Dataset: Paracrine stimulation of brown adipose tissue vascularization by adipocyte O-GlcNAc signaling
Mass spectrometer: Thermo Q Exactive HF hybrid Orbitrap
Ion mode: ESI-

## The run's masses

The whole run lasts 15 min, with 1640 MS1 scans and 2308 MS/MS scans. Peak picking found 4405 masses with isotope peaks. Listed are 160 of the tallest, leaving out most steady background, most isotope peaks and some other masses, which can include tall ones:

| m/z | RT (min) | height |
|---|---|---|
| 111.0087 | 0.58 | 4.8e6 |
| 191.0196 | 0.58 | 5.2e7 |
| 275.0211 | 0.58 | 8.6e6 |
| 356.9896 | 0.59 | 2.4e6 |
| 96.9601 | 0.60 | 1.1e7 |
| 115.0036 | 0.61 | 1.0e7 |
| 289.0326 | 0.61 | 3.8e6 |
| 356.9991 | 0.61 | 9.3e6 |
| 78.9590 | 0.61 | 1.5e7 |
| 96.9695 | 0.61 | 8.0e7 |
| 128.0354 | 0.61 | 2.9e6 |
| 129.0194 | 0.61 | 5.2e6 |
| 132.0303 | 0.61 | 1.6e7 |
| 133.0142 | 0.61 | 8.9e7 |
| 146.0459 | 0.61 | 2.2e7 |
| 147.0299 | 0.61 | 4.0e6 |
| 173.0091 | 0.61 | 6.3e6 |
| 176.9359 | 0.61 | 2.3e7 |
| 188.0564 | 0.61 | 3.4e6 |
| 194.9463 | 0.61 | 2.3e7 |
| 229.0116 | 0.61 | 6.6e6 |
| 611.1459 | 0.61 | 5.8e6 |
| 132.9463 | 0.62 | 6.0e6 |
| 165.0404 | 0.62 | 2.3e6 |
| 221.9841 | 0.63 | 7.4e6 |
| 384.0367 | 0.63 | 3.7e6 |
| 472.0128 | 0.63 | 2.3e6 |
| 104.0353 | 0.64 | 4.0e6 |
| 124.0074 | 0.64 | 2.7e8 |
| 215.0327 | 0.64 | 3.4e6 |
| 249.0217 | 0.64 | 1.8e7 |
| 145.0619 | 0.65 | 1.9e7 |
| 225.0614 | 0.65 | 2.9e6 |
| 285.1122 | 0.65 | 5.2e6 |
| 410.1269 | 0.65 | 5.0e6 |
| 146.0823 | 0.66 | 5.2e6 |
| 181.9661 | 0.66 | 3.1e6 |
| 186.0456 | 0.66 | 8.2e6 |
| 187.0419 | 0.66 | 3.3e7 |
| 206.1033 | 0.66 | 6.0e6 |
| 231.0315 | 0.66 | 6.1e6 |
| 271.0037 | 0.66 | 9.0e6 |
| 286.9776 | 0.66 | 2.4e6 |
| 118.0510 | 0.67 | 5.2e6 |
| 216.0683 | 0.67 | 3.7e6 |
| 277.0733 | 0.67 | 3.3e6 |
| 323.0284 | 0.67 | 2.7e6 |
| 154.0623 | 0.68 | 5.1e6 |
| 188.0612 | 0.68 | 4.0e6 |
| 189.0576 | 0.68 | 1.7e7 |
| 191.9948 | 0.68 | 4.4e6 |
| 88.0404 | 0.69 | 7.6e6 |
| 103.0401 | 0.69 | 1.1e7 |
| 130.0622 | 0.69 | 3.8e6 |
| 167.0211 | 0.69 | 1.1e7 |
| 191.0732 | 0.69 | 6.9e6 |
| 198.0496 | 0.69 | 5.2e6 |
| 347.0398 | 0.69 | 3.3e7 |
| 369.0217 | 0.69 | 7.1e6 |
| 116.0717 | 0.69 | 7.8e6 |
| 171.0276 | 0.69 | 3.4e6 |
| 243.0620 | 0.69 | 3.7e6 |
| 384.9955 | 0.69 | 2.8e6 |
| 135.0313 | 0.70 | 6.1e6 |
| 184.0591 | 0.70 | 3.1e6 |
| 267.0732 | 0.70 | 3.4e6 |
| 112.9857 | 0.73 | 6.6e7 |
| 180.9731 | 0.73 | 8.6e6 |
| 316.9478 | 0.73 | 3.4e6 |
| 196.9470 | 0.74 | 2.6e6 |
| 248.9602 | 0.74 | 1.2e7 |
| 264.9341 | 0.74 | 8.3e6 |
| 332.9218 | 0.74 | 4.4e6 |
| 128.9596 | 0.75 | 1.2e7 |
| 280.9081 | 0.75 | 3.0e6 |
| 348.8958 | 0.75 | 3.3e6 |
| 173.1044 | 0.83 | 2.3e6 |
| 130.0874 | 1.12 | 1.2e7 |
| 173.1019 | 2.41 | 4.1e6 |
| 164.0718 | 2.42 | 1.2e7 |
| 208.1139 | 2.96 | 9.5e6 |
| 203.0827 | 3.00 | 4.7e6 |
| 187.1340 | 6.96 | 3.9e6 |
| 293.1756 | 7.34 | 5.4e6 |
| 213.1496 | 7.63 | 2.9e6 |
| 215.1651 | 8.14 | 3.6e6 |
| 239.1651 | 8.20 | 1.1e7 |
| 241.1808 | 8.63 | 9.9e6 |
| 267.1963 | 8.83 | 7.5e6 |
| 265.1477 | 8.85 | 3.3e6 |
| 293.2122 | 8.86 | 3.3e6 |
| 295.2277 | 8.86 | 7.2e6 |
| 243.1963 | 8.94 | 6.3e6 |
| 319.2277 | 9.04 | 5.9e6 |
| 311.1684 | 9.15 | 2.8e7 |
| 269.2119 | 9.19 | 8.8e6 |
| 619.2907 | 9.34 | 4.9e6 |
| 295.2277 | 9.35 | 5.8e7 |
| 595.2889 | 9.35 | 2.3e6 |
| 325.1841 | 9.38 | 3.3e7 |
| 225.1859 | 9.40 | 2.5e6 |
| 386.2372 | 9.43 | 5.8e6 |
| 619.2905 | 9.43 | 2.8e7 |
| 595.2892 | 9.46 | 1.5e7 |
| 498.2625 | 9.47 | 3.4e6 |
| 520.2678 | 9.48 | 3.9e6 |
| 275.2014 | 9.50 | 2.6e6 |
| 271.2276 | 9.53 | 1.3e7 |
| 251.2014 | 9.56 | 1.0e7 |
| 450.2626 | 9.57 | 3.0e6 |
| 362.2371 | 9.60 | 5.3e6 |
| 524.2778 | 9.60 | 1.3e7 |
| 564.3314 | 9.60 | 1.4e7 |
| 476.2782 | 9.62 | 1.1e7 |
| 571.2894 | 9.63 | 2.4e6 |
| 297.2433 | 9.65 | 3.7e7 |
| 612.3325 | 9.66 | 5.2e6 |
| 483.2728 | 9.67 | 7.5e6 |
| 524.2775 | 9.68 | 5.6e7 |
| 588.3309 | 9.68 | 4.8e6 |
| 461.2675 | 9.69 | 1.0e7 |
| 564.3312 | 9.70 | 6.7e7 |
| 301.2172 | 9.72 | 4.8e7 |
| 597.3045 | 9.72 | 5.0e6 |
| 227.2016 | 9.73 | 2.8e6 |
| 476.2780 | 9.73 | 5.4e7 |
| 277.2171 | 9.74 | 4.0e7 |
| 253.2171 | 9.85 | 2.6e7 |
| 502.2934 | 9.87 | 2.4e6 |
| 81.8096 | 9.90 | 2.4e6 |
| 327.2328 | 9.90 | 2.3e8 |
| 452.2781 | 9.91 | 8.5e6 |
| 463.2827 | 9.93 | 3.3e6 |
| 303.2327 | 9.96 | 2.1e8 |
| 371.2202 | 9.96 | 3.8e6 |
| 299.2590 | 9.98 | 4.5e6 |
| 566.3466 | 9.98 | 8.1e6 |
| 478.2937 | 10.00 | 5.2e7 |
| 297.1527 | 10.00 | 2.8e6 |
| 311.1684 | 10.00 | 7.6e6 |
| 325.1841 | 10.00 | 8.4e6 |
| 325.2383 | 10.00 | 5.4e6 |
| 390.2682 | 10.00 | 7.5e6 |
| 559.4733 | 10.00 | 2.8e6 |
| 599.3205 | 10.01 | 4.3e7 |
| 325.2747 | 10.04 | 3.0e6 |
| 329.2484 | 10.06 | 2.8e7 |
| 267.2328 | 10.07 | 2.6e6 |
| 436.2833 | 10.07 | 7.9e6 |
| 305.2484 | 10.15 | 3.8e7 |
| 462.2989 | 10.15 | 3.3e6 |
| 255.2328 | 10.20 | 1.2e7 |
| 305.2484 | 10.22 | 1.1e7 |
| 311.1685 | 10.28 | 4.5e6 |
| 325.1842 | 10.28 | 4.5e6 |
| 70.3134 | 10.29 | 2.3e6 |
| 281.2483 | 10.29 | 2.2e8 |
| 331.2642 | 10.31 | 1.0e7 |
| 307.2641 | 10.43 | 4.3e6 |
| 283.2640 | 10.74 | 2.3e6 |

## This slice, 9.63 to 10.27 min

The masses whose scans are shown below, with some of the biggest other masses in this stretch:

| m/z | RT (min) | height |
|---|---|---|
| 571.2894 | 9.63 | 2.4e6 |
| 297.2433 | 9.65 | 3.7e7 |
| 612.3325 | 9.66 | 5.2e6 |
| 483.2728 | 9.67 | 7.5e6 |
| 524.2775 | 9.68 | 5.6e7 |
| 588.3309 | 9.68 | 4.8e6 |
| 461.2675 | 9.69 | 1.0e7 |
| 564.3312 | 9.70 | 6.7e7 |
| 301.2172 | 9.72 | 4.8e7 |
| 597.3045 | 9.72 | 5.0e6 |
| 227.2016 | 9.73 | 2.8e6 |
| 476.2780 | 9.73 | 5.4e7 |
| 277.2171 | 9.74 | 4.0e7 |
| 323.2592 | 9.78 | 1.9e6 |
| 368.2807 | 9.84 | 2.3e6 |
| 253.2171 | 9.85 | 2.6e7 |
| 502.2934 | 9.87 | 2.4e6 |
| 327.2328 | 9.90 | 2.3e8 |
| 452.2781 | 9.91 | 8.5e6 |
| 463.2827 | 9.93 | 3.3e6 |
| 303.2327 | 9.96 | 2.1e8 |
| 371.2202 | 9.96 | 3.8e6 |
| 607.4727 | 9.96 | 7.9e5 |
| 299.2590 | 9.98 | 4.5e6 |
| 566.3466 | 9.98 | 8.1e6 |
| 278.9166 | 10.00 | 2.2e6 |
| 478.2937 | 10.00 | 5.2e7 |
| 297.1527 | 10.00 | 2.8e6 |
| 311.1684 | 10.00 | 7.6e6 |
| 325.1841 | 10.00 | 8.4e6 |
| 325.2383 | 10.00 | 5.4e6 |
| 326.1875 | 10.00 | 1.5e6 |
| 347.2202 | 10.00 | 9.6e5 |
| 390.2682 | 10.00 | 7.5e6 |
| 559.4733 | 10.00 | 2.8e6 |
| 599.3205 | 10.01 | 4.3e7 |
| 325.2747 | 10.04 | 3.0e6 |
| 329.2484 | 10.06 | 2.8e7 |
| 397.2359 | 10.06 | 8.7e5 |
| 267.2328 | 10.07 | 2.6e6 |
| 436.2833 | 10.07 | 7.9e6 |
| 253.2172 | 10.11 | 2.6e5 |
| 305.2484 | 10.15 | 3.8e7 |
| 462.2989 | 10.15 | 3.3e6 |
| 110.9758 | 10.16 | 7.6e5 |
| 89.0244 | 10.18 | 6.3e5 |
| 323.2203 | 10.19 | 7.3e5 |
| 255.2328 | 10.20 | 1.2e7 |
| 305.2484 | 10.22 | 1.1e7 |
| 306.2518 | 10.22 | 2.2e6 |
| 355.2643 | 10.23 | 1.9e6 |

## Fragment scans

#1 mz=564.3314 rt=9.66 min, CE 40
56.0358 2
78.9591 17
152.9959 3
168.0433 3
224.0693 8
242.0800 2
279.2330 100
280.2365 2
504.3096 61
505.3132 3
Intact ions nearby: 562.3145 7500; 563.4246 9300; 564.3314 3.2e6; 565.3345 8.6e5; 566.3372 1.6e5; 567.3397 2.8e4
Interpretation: Fragments are those of a lysophosphatidylcholine. Mass fits LPC 18:2, C26H50NO7P, as [M+HCOO]-.
Fragment ions: 78.9591 O3P-; 224.0693 C7H15NO5P-; 279.2330 C18H31O2-; 504.3096 C25H47NO7P- (loss of C2H4O2)

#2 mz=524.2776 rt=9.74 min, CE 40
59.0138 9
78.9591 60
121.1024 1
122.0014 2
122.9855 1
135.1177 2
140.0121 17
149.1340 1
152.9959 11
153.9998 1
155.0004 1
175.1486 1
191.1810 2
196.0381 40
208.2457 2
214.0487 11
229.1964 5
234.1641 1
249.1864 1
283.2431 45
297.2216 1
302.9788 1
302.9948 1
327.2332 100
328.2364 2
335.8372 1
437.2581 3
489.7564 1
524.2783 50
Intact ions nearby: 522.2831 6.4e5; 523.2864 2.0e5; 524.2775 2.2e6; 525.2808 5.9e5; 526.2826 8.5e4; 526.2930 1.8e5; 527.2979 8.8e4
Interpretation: Lipid: LPE 22:6 (C27H44NO7P, [M-H]-).
Fragment ions: 59.0138 C2H3O2-; 78.9591 O3P-; 140.0121 C2H7NO4P-; 152.9959 C3H6O5P-; 196.0381 C5H11NO5P-; 214.0487 C5H13NO6P-; 229.1964 C17H25-; 283.2431 C21H31-; 327.2332 C22H31O2-; 524.2783 C27H43NO7P- precursor

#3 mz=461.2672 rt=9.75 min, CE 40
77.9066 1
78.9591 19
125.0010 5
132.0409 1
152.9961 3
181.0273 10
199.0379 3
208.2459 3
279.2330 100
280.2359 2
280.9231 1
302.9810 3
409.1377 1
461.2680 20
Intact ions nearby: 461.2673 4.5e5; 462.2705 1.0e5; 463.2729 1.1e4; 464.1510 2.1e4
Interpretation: C23H42O7P-; most likely C23H43O7P as [M-H]-. No structure assigned. Likely class: Glycerophospholipids.
Fragment ions: 78.9591 O3P-; 125.0010 C2H6O4P-; 181.0273 C5H10O5P-; 279.2330 C18H31O2-; 461.2680 C23H42O7P- precursor
Structure candidates for C23H43O7P [M-H]-, most likely first: 50% CCCCCC=CCC=CCCCCCCCC(=O)OCC(O)COP(=O)(O)OCC; 4% CCCCCC=CCC=CCCCCCCCC(=O)OC(CO)COP(=O)(O)OCC (in silico); 46% other

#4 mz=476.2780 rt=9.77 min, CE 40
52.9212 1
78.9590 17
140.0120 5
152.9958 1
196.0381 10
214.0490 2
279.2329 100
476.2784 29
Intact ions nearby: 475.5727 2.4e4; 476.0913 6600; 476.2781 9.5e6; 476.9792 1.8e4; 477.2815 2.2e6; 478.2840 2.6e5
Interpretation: LPE 18:2, C23H44NO7P, [M-H]-; lysophosphatidylethanolamine by its class-specific fragments.
Fragment ions: 78.9590 O3P-; 140.0120 C2H7NO4P-; 196.0381 C5H11NO5P-; 279.2329 C18H31O2-; 476.2784 C23H43NO7P- precursor

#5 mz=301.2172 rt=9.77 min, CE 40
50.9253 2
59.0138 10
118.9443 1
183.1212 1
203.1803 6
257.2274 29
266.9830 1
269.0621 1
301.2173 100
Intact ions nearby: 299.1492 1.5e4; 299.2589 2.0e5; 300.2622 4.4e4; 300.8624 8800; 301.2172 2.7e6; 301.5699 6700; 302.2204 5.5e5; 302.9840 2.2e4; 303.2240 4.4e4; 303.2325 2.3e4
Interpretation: The ion is C20H29O2-. Likely class: Fatty Acyls. May be an in-source fragment.
Fragment ions: 59.0138 C2H3O2-; 203.1803 C15H23- (loss of C5H6O2); 257.2274 C19H29- (loss of CO2); 301.2173 C20H29O2- precursor

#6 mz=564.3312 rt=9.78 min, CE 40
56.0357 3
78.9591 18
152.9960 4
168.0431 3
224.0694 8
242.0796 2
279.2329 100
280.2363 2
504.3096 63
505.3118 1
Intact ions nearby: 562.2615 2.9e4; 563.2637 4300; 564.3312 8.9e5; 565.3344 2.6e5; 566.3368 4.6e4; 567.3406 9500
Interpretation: Lipid: LPC 18:2 (C26H50NO7P, [M+HCOO]-).
Fragment ions: 78.9591 O3P-; 152.9960 C3H6O5P-; 224.0694 C7H15NO5P-; 279.2329 C18H31O2-; 504.3096 C25H47NO7P- (loss of C2H4O2)

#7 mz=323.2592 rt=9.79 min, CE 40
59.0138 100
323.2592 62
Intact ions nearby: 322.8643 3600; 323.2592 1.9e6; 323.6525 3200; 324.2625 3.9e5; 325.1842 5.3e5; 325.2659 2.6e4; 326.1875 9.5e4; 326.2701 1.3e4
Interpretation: The ion is C20H35O3-. This scan alone may not settle the call.
Fragment ions: 59.0138 C2H3O2-; 323.2592 C20H35O3- precursor

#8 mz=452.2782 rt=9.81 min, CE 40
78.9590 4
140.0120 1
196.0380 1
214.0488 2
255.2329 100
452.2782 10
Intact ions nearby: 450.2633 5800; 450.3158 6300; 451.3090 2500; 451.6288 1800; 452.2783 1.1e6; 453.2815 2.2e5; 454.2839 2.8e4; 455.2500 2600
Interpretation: Fragments are those of a lysophosphatidylethanolamine. Mass fits LPE 16:0, C21H44NO7P, as [M-H]-.
Fragment ions: 78.9590 O3P-; 255.2329 C16H31O2-; 452.2782 C21H43NO7P- precursor

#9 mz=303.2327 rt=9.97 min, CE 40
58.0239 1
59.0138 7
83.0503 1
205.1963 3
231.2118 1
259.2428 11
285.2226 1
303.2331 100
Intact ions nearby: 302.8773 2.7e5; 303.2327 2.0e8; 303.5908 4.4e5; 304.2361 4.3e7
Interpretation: [M-H]- of FA 20:4, C20H32O2; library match, given at the level the spectrum supports. Double-bond position and branching are not determined. (fatty acid).
Fragment ions: 59.0138 C2H3O2-; 83.0503 C5H7O-; 205.1963 C15H25- (loss of C5H6O2); 231.2118 C17H27- (loss of C3H4O2); 259.2428 C19H31- (loss of CO2); 285.2226 C20H29O- (loss of H2O); 303.2331 C20H31O2- precursor

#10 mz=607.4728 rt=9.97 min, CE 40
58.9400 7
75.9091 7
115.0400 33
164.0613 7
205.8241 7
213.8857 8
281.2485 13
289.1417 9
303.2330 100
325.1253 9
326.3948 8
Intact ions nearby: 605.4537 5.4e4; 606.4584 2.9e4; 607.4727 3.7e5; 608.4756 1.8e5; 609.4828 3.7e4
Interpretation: Elutes with scan 9, and the two masses fit one molecule, C20H32O2, as [M-H]- there and [2M-H]- here. That would make the ion C40H63O4-.
Fragment ions: 115.0400 C5H7O3-; 281.2485 C18H33O2-; 303.2330 C20H31O2-

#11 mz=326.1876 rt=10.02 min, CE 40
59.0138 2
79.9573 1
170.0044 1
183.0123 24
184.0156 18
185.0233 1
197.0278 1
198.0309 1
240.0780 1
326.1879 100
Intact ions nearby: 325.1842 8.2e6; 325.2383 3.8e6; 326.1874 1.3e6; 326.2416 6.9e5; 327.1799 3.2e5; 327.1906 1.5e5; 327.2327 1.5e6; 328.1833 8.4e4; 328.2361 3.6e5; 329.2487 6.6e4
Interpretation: Tentatively 4-dodecan-6-ylbenzenesulfonic acid, CCCCCCC(CCCCC)c1ccc(S(=O)(=O)O)cc1 or a related isomer (C18H30O3S, [M-H]-). The selected precursor is its M+1 isotope peak.

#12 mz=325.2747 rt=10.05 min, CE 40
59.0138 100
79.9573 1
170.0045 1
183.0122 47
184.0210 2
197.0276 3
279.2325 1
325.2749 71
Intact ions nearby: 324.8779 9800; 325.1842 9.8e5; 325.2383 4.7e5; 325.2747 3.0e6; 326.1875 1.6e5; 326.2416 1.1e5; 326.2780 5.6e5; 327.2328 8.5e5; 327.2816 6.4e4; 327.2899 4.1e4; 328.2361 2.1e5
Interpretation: C20H37O3-; most likely C20H38O3 as [M-H]-. No structure assigned.
Fragment ions: 59.0138 C2H3O2-; 325.2749 C20H37O3- precursor

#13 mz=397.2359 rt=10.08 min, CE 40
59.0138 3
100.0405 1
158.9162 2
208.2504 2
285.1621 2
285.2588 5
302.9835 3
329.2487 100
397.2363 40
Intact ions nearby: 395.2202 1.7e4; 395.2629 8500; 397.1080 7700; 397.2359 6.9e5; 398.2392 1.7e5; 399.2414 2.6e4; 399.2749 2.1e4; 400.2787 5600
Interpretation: Probably FA 22:5, C22H34O2, as [M-H+HCOONa]-. This ion alone may not settle the call.
Fragment ions: 285.2588 C21H33-; 329.2487 C22H33O2- (loss of CHNaO2); 397.2363 C23H34NaO4- precursor

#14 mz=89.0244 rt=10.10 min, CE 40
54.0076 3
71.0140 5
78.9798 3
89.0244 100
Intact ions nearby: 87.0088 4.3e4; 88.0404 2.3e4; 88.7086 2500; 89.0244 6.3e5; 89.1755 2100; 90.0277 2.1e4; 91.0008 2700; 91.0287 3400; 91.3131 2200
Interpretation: C3H5O3-; most likely C3H6O3 as [M-H]-. No structure assigned.

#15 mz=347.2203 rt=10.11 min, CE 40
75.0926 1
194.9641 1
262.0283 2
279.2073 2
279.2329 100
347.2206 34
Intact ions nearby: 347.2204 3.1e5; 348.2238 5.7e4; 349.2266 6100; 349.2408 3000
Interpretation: Ion formula probably C19H32NaO4-. This ion alone may not settle the call.
Fragment ions: 279.2329 C18H31O2- (loss of CHNaO2); 347.2206 C19H32NaO4- precursor

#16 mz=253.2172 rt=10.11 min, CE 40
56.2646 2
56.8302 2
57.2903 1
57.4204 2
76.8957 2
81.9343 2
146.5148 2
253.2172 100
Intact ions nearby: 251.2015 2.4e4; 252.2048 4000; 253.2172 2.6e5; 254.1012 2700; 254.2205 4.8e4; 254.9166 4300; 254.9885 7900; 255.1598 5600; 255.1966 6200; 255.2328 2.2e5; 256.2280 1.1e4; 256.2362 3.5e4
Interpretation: The ion is C16H29O2-. This scan alone may not settle the call.

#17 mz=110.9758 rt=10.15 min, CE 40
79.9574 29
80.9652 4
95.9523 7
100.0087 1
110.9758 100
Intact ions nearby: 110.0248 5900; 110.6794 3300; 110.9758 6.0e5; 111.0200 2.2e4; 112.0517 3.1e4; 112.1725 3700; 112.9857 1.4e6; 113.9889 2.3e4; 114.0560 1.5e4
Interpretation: Tentatively Methyl bisulfate, COS(=O)(=O)O (CH4O4S, [M-H]-). Likely class: Organic sulfuric acids and derivatives.
Fragment ions: 80.9652 HO3S- (loss of CH2O); 110.9758 CH3O4S- precursor
Structure candidates for CH4O4S [M-H]-, most likely first: 65% Methyl bisulfate, COS(=O)(=O)O; 35% other

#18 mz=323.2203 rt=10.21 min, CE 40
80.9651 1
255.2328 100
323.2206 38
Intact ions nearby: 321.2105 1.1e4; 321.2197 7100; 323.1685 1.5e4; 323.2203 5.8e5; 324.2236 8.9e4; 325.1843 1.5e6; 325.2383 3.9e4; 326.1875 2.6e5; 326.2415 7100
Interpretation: Ion formula probably C17H32NaO4-. This ion alone may not settle the call.
Fragment ions: 255.2328 C16H31O2- (loss of CHNaO2); 323.2206 C17H32NaO4- precursor

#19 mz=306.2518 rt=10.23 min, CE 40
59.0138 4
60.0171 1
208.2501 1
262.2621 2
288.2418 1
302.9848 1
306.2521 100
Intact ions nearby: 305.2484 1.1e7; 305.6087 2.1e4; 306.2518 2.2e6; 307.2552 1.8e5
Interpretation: Ion formula probably C20H33O2-. The selected precursor is its M+1 isotope peak.

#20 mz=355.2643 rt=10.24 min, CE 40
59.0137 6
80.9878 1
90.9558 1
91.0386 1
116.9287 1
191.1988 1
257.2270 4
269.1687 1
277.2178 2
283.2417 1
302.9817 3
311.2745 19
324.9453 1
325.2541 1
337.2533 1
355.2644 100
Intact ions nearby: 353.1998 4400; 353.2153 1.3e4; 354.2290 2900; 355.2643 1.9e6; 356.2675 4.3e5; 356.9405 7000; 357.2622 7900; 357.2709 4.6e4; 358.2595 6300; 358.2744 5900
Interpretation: Tentatively the lipid FA 24:6 (C24H36O2, [M-H]-).
Fragment ions: 59.0137 C2H3O2-; 257.2270 C19H29- (loss of C5H6O2); 277.2178 C18H29O2- (loss of C6H6); 311.2745 C23H35- (loss of CO2); 325.2541 C23H33O- (loss of CH2O); 355.2644 C24H35O2- precursor

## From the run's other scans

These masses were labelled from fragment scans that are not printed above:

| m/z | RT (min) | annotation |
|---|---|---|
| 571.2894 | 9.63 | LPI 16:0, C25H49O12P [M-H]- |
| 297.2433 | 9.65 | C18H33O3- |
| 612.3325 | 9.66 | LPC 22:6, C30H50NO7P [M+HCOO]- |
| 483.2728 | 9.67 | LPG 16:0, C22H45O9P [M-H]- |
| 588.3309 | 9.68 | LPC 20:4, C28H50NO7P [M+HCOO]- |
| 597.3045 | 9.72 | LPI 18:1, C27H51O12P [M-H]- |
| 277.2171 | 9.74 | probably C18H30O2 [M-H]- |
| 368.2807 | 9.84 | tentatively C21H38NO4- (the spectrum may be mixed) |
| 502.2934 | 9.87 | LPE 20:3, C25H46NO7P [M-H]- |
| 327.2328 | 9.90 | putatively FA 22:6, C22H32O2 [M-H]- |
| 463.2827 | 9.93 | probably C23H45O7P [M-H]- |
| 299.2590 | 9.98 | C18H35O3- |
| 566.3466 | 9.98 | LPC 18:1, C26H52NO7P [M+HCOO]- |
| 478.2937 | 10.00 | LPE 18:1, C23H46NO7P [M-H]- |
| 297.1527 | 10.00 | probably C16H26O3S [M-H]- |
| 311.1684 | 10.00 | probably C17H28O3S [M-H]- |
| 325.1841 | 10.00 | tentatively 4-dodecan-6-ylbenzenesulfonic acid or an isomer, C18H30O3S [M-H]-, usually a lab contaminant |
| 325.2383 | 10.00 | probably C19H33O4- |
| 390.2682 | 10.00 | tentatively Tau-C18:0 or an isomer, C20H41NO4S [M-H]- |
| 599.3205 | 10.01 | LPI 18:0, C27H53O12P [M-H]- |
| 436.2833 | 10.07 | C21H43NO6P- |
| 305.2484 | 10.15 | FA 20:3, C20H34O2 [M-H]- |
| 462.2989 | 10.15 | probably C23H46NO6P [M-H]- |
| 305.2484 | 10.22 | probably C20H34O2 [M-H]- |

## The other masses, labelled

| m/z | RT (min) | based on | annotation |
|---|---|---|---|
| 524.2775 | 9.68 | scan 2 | LPE 22:6, C27H44NO7P [M-H]- |
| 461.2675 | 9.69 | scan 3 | probably C23H43O7P [M-H]- |
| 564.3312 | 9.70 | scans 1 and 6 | LPC 18:2, C26H50NO7P [M+HCOO]- |
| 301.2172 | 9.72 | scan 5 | C20H29O2- |
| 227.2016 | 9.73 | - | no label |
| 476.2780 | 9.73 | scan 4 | LPE 18:2, C23H44NO7P [M-H]- |
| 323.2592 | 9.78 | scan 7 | probably C20H35O3- |
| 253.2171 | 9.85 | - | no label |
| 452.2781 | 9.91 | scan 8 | LPE 16:0, C21H44NO7P [M-H]- |
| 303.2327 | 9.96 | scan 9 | putatively FA 20:4, C20H32O2 [M-H]- |
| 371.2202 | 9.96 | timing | probably [M-H+HCOONa]- of the molecule that gives 303.2327 (putatively FA 20:4) |
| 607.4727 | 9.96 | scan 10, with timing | probably [2M-H]- of the molecule that gives 303.2327 (putatively FA 20:4) |
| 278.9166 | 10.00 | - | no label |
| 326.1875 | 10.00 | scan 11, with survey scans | probably an isotope peak of 325.1841 |
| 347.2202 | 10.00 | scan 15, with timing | probably [M-H+HCOONa]- of the molecule that gives 325.2383 (C18H32O2) |
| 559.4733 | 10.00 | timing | probably [2M-H]- of the molecule that gives 325.2383 (C18H32O2) |
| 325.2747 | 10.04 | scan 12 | probably C20H38O3 [M-H]- |
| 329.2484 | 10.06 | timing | probably [M-H]- of the molecule that gives 397.2359 (likely FA 22:5) |
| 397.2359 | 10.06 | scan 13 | likely FA 22:5, C22H34O2 [M-H+HCOONa]- |
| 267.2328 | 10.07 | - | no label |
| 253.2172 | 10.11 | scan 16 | probably C16H29O2- |
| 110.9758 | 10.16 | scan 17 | tentatively Methyl bisulfate, CH4O4S [M-H]- |
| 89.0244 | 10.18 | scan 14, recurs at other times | probably C3H6O3 [M-H]- (perhaps background, or a peak's tail) |
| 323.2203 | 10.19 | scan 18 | tentatively C17H32NaO4- |
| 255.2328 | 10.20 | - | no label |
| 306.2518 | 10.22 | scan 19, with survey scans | probably an isotope peak of 305.2484 |
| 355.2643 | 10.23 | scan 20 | tentatively FA 24:6, C24H36O2 [M-H]- |

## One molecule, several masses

- At 9.96 min, 3 masses probably come from one molecule, putatively FA 20:4 (C20H32O2): 303.2327 [M-H]-, 371.2202 [M-H+HCOONa]- and 607.4727 [2M-H]-.
- At 10.00 min, 3 masses probably come from one molecule, C18H32O2: 325.2383 [M+HCOO]-, 347.2202 [M-H+HCOONa]- and 559.4733 [2M-H]-.
- At 10.06 min, 2 masses probably come from one molecule, likely FA 22:5 (C22H34O2): 397.2359 [M-H+HCOONa]- and 329.2484 [M-H]-.